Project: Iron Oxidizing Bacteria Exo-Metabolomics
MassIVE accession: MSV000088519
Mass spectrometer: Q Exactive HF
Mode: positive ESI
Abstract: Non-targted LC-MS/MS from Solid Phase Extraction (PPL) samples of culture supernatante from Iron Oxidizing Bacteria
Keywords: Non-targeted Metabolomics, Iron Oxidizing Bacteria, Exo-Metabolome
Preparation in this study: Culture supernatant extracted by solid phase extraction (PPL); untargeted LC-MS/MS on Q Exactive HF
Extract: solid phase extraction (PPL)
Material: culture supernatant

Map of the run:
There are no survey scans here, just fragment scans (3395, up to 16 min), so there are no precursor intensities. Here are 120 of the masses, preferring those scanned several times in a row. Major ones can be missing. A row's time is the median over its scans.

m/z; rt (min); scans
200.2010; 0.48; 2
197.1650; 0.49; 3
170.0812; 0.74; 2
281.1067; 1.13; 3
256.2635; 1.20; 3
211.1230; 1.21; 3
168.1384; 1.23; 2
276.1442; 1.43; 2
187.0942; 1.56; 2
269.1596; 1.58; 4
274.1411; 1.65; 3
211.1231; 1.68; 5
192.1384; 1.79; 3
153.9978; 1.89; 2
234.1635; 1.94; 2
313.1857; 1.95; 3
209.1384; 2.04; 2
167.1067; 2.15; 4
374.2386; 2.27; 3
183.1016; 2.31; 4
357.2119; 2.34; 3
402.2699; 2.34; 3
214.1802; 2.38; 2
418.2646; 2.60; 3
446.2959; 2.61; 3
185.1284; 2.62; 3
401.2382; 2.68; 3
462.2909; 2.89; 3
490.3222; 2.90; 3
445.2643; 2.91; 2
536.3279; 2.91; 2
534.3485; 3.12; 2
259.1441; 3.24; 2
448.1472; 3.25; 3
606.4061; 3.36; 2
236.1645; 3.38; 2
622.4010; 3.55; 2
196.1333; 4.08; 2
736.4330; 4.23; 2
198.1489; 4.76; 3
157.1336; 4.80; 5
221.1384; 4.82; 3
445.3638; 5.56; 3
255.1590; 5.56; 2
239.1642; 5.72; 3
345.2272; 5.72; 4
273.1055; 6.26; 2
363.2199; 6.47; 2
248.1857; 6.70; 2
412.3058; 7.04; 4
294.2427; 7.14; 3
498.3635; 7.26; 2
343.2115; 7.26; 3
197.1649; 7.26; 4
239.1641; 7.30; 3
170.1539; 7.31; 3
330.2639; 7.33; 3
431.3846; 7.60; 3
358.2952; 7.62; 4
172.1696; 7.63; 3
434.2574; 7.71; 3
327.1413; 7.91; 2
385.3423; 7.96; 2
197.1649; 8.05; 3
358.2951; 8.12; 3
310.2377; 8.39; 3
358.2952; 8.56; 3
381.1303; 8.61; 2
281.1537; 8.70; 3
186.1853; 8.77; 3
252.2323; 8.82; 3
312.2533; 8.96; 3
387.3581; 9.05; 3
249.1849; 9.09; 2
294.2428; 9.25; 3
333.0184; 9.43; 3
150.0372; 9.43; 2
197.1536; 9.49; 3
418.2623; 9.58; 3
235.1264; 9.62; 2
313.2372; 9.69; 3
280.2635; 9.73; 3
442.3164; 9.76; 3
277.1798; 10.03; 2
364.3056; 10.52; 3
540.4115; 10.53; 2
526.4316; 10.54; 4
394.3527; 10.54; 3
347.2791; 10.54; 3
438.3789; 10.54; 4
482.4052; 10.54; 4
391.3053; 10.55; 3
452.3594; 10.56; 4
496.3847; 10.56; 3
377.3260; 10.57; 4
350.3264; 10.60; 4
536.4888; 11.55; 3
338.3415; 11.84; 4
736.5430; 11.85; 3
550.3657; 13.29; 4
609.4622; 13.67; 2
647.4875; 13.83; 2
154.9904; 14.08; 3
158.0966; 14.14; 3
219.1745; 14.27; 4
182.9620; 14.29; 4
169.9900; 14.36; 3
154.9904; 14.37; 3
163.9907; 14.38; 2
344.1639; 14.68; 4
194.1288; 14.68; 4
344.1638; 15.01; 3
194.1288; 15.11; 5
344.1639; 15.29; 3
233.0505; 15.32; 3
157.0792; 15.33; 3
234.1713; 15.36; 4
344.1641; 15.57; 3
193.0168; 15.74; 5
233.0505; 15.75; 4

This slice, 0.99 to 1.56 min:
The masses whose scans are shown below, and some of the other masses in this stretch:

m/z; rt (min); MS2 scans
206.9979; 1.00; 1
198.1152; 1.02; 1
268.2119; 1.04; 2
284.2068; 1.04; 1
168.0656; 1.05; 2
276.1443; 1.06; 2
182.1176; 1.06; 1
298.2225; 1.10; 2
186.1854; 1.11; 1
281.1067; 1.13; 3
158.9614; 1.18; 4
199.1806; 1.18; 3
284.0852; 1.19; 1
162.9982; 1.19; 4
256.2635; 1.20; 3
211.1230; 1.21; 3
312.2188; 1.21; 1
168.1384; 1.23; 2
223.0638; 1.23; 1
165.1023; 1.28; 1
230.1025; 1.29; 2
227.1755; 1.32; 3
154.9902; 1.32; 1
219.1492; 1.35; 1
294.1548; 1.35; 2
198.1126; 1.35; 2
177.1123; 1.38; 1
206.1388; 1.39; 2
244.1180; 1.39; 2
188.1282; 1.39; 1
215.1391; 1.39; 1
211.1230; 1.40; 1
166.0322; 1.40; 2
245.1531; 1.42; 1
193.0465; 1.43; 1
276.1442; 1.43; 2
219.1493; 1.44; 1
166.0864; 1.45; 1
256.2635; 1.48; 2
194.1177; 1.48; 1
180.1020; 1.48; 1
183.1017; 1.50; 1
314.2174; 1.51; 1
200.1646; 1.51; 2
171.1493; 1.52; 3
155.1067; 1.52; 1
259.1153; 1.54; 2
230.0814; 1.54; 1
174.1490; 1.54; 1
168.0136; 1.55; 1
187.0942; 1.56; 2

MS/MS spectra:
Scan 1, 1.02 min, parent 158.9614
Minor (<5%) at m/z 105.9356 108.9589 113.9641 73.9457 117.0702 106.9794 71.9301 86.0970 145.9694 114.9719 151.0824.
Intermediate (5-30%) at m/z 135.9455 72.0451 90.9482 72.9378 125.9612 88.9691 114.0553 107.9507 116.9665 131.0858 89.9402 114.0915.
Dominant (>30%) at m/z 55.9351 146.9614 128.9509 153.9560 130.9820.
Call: Likely salt cluster ion. Confidence 0.80.

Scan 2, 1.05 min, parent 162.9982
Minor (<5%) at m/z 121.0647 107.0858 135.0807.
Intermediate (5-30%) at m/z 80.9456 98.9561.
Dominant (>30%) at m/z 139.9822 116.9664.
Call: Likely inorganic or metal-containing ion. Confidence 0.80.

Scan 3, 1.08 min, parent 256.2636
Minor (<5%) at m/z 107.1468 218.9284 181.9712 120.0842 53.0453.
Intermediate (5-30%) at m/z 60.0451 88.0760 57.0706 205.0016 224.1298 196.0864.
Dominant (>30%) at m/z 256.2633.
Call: Likely formula C16H33NO ([M+H]+, ion C16H34NO+).

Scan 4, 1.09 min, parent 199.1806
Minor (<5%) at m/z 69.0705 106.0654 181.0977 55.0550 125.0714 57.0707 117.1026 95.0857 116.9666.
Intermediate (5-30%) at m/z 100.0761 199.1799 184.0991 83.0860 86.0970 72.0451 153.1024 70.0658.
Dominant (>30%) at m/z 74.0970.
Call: The ion is C11H23N2O+. Confidence 1.00. Likely class: Organic carbonic acids and derivatives. May be an in-source fragment.
Fragment ions: 199.1799 C11H23N2O+ precursor; 100.0761 C5H10NO+ loss of C6H13N; 86.0970 C5H12N+; 83.0860 C6H11+; 74.0970 C4H12N+; 72.0451 C3H6NO+; 70.0658 C4H8N+; 69.0705 C5H9+

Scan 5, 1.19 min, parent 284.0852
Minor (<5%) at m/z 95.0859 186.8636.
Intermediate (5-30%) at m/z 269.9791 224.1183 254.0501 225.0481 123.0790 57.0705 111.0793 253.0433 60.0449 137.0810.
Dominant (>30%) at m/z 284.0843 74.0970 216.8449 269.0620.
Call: Mass differences fit CH5N to 253.0433. Low-mass fragments fit 137.0810 C5H13O4+, 74.0970 C4H12N+, 60.0449 C2H6NO+, 57.0705 C4H9+.

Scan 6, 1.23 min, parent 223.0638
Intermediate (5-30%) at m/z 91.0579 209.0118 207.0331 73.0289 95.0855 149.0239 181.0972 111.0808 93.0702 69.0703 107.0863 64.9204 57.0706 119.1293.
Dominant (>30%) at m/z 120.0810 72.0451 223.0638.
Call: Low-mass fragments fit 120.0810 C8H10N+, 111.0808 C7H11O+, 95.0855 C7H11+, 93.0702 C7H9+, 73.0289 C3H5O2+, 69.0703 C5H9+. Possible markers: 120.0810 (phenylalanine immonium).

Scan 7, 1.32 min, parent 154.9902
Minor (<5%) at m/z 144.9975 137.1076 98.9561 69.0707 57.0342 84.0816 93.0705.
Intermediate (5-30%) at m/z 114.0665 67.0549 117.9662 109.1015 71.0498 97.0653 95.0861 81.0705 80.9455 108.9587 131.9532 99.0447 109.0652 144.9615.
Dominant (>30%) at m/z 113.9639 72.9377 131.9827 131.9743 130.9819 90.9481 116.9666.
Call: Likely iron adduct ion: FeC4H7N2O+. This scan alone may not settle the call. Confidence 0.87.

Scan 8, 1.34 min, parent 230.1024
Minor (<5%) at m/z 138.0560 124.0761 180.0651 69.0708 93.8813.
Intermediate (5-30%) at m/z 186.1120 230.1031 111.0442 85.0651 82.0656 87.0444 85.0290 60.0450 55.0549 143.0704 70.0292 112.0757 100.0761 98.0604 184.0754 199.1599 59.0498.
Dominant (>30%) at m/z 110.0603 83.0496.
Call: The ion is C10H16NO5+. Confidence 0.98.
Fragment ions: 230.1031 C10H16NO5+ precursor; 180.0651 C9H10NO3+; 143.0704 C7H11O3+ loss of C3H5NO2; 138.0560 C7H8NO2+ loss of C3H8O3; 124.0761 C7H10NO+; 112.0757 C6H10NO+; 111.0442 C6H7O2+; 110.0603 C6H8NO+; 100.0761 C5H10NO+; 98.0604 C5H8NO+; 87.0444 C4H7O2+; 85.0651 C5H9O+; 85.0290 C4H5O2+; 83.0496 C5H7O+; 82.0656 C5H8N+; 70.0292 C3H4NO+; 69.0708 C5H9+; 60.0450 C2H6NO+; 59.0498 C3H7O+; 55.0549 C4H7+

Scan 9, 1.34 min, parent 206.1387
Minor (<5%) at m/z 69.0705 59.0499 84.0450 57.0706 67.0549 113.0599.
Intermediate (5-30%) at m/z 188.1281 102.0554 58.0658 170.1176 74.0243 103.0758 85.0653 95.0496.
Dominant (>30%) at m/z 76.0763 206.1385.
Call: Dexpanthenol, C9H19NO4, [M+H]+, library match (level 2). SMILES CC(C)(CO)C(O)C(=O)NCCCO Regioisomers cannot be ruled out by MS2.
Fragment ions: 206.1385 C9H20NO4+ precursor; 188.1281 C9H18NO3+ loss of H2O; 170.1176 C9H16NO2+ loss of 2 H2O; 113.0599 C6H9O2+; 103.0758 C5H11O2+; 102.0554 C4H8NO2+; 95.0496 C6H7O+; 85.0653 C5H9O+; 84.0450 C4H6NO+; 76.0763 C3H10NO+; 74.0243 C2H4NO2+; 69.0705 C5H9+; 67.0549 C5H7+; 59.0499 C3H7O+; 58.0658 C3H8N+; 57.0706 C4H9+

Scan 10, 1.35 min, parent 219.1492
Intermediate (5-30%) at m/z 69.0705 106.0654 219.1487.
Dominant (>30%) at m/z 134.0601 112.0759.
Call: Likely formula C13H18N2O ([M+H]+, ion C13H19N2O+). Confidence 0.96.
Fragment ions: 219.1487 C13H19N2O+ precursor; 134.0601 C8H8NO+ loss of C5H11N; 112.0759 C6H10NO+; 106.0654 C7H8N+; 69.0705 C5H9+
Chance of each structure for C13H18N2O [M+H]+: N-methyl-N-phenylpiperidine-1-carboxamide, CN(C(=O)N1CCCCC1)c1ccccc1 (0.17); other (0.83)

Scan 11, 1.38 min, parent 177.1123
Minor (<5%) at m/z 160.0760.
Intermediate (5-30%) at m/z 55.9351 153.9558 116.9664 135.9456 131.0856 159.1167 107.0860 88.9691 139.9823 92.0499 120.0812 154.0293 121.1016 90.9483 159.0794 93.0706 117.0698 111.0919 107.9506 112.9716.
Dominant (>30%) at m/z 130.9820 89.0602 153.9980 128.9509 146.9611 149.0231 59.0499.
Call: Ion formula probably C8H17O4+. Much of the strong signal is not assigned to this ion.

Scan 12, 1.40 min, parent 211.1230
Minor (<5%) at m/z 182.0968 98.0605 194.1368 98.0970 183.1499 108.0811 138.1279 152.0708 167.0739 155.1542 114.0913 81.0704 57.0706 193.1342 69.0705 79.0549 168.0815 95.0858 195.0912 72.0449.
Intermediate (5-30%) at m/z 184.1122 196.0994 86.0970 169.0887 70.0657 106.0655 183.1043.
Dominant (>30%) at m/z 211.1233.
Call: Likely formula C14H14N2 ([M+H]+, ion C14H15N2+). Confidence 0.91.
Fragment ions: 211.1233 C14H15N2+ precursor; 196.0994 C13H12N2+•; 184.1122 C13H14N+ loss of HCN; 183.1043 C13H13N+•; 182.0968 C13H12N+ loss of CH3N; 169.0887 C12H11N+•; 108.0811 C7H10N+; 106.0655 C7H8N+; 81.0704 C6H9+; 70.0657 C4H8N+; 57.0706 C4H9+
Chance of each structure for C14H14N2 [M+H]+: CN(c1ccccc1)c1ccc(C=N)cc1 (in silico) (0.10); other (0.90)

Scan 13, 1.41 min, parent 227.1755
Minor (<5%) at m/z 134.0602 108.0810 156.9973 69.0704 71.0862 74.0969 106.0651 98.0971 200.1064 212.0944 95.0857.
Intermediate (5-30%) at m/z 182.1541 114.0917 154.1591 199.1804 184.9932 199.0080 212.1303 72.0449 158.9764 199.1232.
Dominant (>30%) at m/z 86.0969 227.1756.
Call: The ion is C12H23N2O2+. Confidence 1.00.
Fragment ions: 227.1756 C12H23N2O2+ precursor; 199.1804 C11H23N2O+ loss of CO; 182.1541 C11H20NO+ loss of CH3NO; 154.1591 C10H20N+ loss of C2H3NO2; 114.0917 C6H12NO+; 108.0810 C7H10N+; 86.0969 C5H12N+; 72.0449 C3H6NO+

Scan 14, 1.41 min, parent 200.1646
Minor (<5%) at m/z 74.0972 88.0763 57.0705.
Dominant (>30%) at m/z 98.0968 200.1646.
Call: Likely formula C11H21NO2 ([M+H]+, ion C11H22NO2+). Confidence 0.73.
Fragment ions: 200.1646 C11H22NO2+ precursor; 98.0968 C6H12N+

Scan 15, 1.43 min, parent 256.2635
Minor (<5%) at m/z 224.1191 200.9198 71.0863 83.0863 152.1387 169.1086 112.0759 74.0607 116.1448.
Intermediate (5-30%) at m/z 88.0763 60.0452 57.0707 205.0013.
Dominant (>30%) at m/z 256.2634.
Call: The ion is C16H34NO+. This scan alone may not settle the call. Confidence 0.92.
Fragment ions: 256.2634 C16H34NO+ precursor; 88.0763 C4H10NO+; 83.0863 C6H11+; 74.0607 C3H8NO+; 71.0863 C5H11+; 60.0452 C2H6NO+; 57.0707 C4H9+

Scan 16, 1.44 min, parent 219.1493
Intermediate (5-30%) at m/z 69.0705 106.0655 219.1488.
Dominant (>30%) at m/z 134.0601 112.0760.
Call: Likely formula C13H18N2O ([M+H]+, ion C13H19N2O+). Confidence 0.96.
Fragment ions: 219.1488 C13H19N2O+ precursor; 134.0601 C8H8NO+ loss of C5H11N; 112.0760 C6H10NO+; 106.0655 C7H8N+; 69.0705 C5H9+
Chance of each structure for C13H18N2O [M+H]+: N-methyl-N-phenylpiperidine-1-carboxamide, CN(C(=O)N1CCCCC1)c1ccccc1 (0.17); other (0.83)

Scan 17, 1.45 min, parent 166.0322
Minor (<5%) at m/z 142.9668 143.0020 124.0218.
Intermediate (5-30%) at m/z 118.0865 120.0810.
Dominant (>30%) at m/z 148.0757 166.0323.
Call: Unknown.

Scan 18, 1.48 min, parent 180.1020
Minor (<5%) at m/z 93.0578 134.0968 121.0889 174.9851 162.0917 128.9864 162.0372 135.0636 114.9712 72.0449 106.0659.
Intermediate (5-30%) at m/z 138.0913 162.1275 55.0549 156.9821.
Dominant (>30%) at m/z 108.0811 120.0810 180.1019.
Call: Likely formula C10H13NO2 ([M+H]+, ion C10H14NO2+). Confidence 0.92.
Fragment ions: 180.1019 C10H14NO2+ precursor; 138.0913 C8H12NO+ loss of C2H2O; 134.0968 C9H12N+ loss of CH2O2; 120.0810 C8H10N+ loss of C2H4O2; 108.0811 C7H10N+ loss of C3H4O2; 55.0549 C4H7+

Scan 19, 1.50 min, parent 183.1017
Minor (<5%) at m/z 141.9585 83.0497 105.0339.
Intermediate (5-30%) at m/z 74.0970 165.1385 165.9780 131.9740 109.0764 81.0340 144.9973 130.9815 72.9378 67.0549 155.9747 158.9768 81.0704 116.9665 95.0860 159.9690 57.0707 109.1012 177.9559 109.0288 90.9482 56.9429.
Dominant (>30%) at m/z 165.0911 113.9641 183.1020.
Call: Likely formula C10H14O3 ([M+H]+, ion C10H15O3+).

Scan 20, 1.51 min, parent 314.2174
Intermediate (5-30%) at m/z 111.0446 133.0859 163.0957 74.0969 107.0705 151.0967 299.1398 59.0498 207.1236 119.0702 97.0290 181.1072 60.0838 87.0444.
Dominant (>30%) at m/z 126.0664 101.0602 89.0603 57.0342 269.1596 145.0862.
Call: Ion formula probably C13H32NO7+. This spectrum alone may not be enough to confirm it. Confidence 0.71.
Fragment ions: 269.1596 C11H25O7+ loss of C2H7N; 181.1072 C7H17O5+; 151.0967 C6H15O4+; 145.0862 C7H13O3+; 133.0859 C6H13O3+; 119.0702 C5H11O3+; 111.0446 C6H7O2+; 107.0705 C4H11O3+; 101.0602 C5H9O2+; 97.0290 C5H5O2+; 89.0603 C4H9O2+; 87.0444 C4H7O2+; 59.0498 C3H7O+; 57.0342 C3H5O+

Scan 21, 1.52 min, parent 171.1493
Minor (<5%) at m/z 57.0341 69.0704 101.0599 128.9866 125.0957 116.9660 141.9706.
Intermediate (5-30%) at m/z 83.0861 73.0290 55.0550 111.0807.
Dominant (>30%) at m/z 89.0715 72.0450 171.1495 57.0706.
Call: Likely formula C9H18N2O ([M+H]+, ion C9H19N2O+). Confidence 0.95.
Fragment ions: 171.1495 C9H19N2O+ precursor; 111.0807 C7H11O+ loss of C2H8N2; 89.0715 C3H9N2O+ loss of C6H10; 83.0861 C6H11+ loss of C3H8N2O; 72.0450 C3H6NO+ loss of C6H13N; 69.0704 C5H9+; 57.0706 C4H9+; 57.0341 C3H5O+; 55.0550 C4H7+
Chance of each structure for C9H18N2O [M+H]+: 3-Cyclohexyl-1,1-dimethylurea, CN(C)C(=O)NC1CCCCC1 (0.43); other (0.57)

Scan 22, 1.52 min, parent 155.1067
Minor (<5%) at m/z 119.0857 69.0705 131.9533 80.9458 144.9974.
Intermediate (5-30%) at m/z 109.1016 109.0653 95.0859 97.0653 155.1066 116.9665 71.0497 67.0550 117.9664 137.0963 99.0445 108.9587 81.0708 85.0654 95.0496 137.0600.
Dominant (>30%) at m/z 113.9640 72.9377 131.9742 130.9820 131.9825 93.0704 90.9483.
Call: Likely formula C9H14O2 ([M+H]+, ion C9H15O2+). Much of the strong signal is not assigned to this ion.

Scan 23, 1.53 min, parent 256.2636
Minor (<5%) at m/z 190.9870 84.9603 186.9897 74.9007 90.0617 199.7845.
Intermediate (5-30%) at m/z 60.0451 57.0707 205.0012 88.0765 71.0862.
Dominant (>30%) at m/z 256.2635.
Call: The ion is C16H34NO+. Confidence 0.99.
Fragment ions: 256.2635 C16H34NO+ precursor; 88.0765 C4H10NO+; 71.0862 C5H11+; 60.0451 C2H6NO+; 57.0707 C4H9+

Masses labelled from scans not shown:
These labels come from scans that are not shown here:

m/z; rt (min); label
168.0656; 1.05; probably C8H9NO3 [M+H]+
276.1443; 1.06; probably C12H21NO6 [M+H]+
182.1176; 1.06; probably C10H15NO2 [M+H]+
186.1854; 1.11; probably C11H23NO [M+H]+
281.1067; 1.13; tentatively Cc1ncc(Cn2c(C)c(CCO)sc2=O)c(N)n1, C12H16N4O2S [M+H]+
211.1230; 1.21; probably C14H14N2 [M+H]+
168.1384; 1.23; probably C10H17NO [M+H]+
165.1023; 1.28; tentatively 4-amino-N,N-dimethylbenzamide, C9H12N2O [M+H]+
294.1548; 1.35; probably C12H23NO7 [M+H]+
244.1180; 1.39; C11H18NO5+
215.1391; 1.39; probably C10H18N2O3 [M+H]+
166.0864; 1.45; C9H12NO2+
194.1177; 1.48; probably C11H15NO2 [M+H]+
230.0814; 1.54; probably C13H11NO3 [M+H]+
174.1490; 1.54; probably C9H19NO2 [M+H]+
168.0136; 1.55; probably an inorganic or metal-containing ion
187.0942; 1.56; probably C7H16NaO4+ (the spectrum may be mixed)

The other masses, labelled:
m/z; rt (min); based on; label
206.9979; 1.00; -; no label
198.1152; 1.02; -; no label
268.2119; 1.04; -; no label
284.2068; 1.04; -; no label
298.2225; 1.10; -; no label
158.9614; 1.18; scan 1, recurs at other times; probably a salt cluster ion (perhaps background, or a peak's tail)
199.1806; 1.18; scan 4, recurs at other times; C11H23N2O+ (perhaps background, or a peak's tail)
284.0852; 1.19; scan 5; no label
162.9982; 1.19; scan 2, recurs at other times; probably an inorganic or metal-containing ion (perhaps background, or a peak's tail)
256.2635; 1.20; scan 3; probably C16H33NO [M+H]+
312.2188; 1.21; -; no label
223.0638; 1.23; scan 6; no label
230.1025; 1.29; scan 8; C10H16NO5+
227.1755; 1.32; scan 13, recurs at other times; C12H23N2O2+ (perhaps background, or a peak's tail)
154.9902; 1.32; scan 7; probably an iron adduct ion
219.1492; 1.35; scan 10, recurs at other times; probably C13H18N2O [M+H]+ (perhaps background, or a peak's tail)
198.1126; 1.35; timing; probably [M+H-NH3]+ of the molecule that gives 215.1391 (C10H18N2O3)
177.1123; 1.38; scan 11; tentatively C8H17O4+ (the spectrum may be mixed)
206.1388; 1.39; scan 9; putatively Dexpanthenol, C9H19NO4 [M+H]+
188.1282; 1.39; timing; probably [M+H-H2O]+ of the molecule that gives 206.1388 (putatively Dexpanthenol)
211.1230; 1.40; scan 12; probably C14H14N2 [M+H]+
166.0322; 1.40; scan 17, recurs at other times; no label (perhaps background, or a peak's tail)
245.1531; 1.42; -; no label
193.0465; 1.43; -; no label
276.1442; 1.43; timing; probably [M+H-H2O]+ of the molecule that gives 294.1548 (C12H23NO7)
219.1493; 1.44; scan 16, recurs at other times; probably C13H18N2O [M+H]+ (perhaps background, or a peak's tail)
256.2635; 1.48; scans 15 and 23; probably C16H34NO+
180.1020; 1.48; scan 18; probably C10H13NO2 [M+H]+
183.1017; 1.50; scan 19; probably C10H14O3 [M+H]+
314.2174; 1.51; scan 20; tentatively C13H32NO7+, in a PEG-type series, so probably a contaminant
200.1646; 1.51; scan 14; probably C11H21NO2 [M+H]+
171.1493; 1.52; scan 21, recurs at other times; probably C9H18N2O [M+H]+ (perhaps background, or a peak's tail)
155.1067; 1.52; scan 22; probably C9H14O2 [M+H]+ (the spectrum may be mixed)
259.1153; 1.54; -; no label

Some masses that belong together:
- At 1.35 min, 2 masses probably come from one molecule, C12H23NO7: 294.1548 [M+H]+ and 276.1442 [M+H-H2O]+.
- At 1.39 min, 2 masses probably come from one molecule, putatively Dexpanthenol (C9H19NO4): 206.1388 [M+H]+ and 188.1282 [M+H-H2O]+.
- At 1.39 min, 2 masses probably come from one molecule, C10H18N2O3: 215.1391 [M+H]+ and 198.1126 [M+H-NH3]+.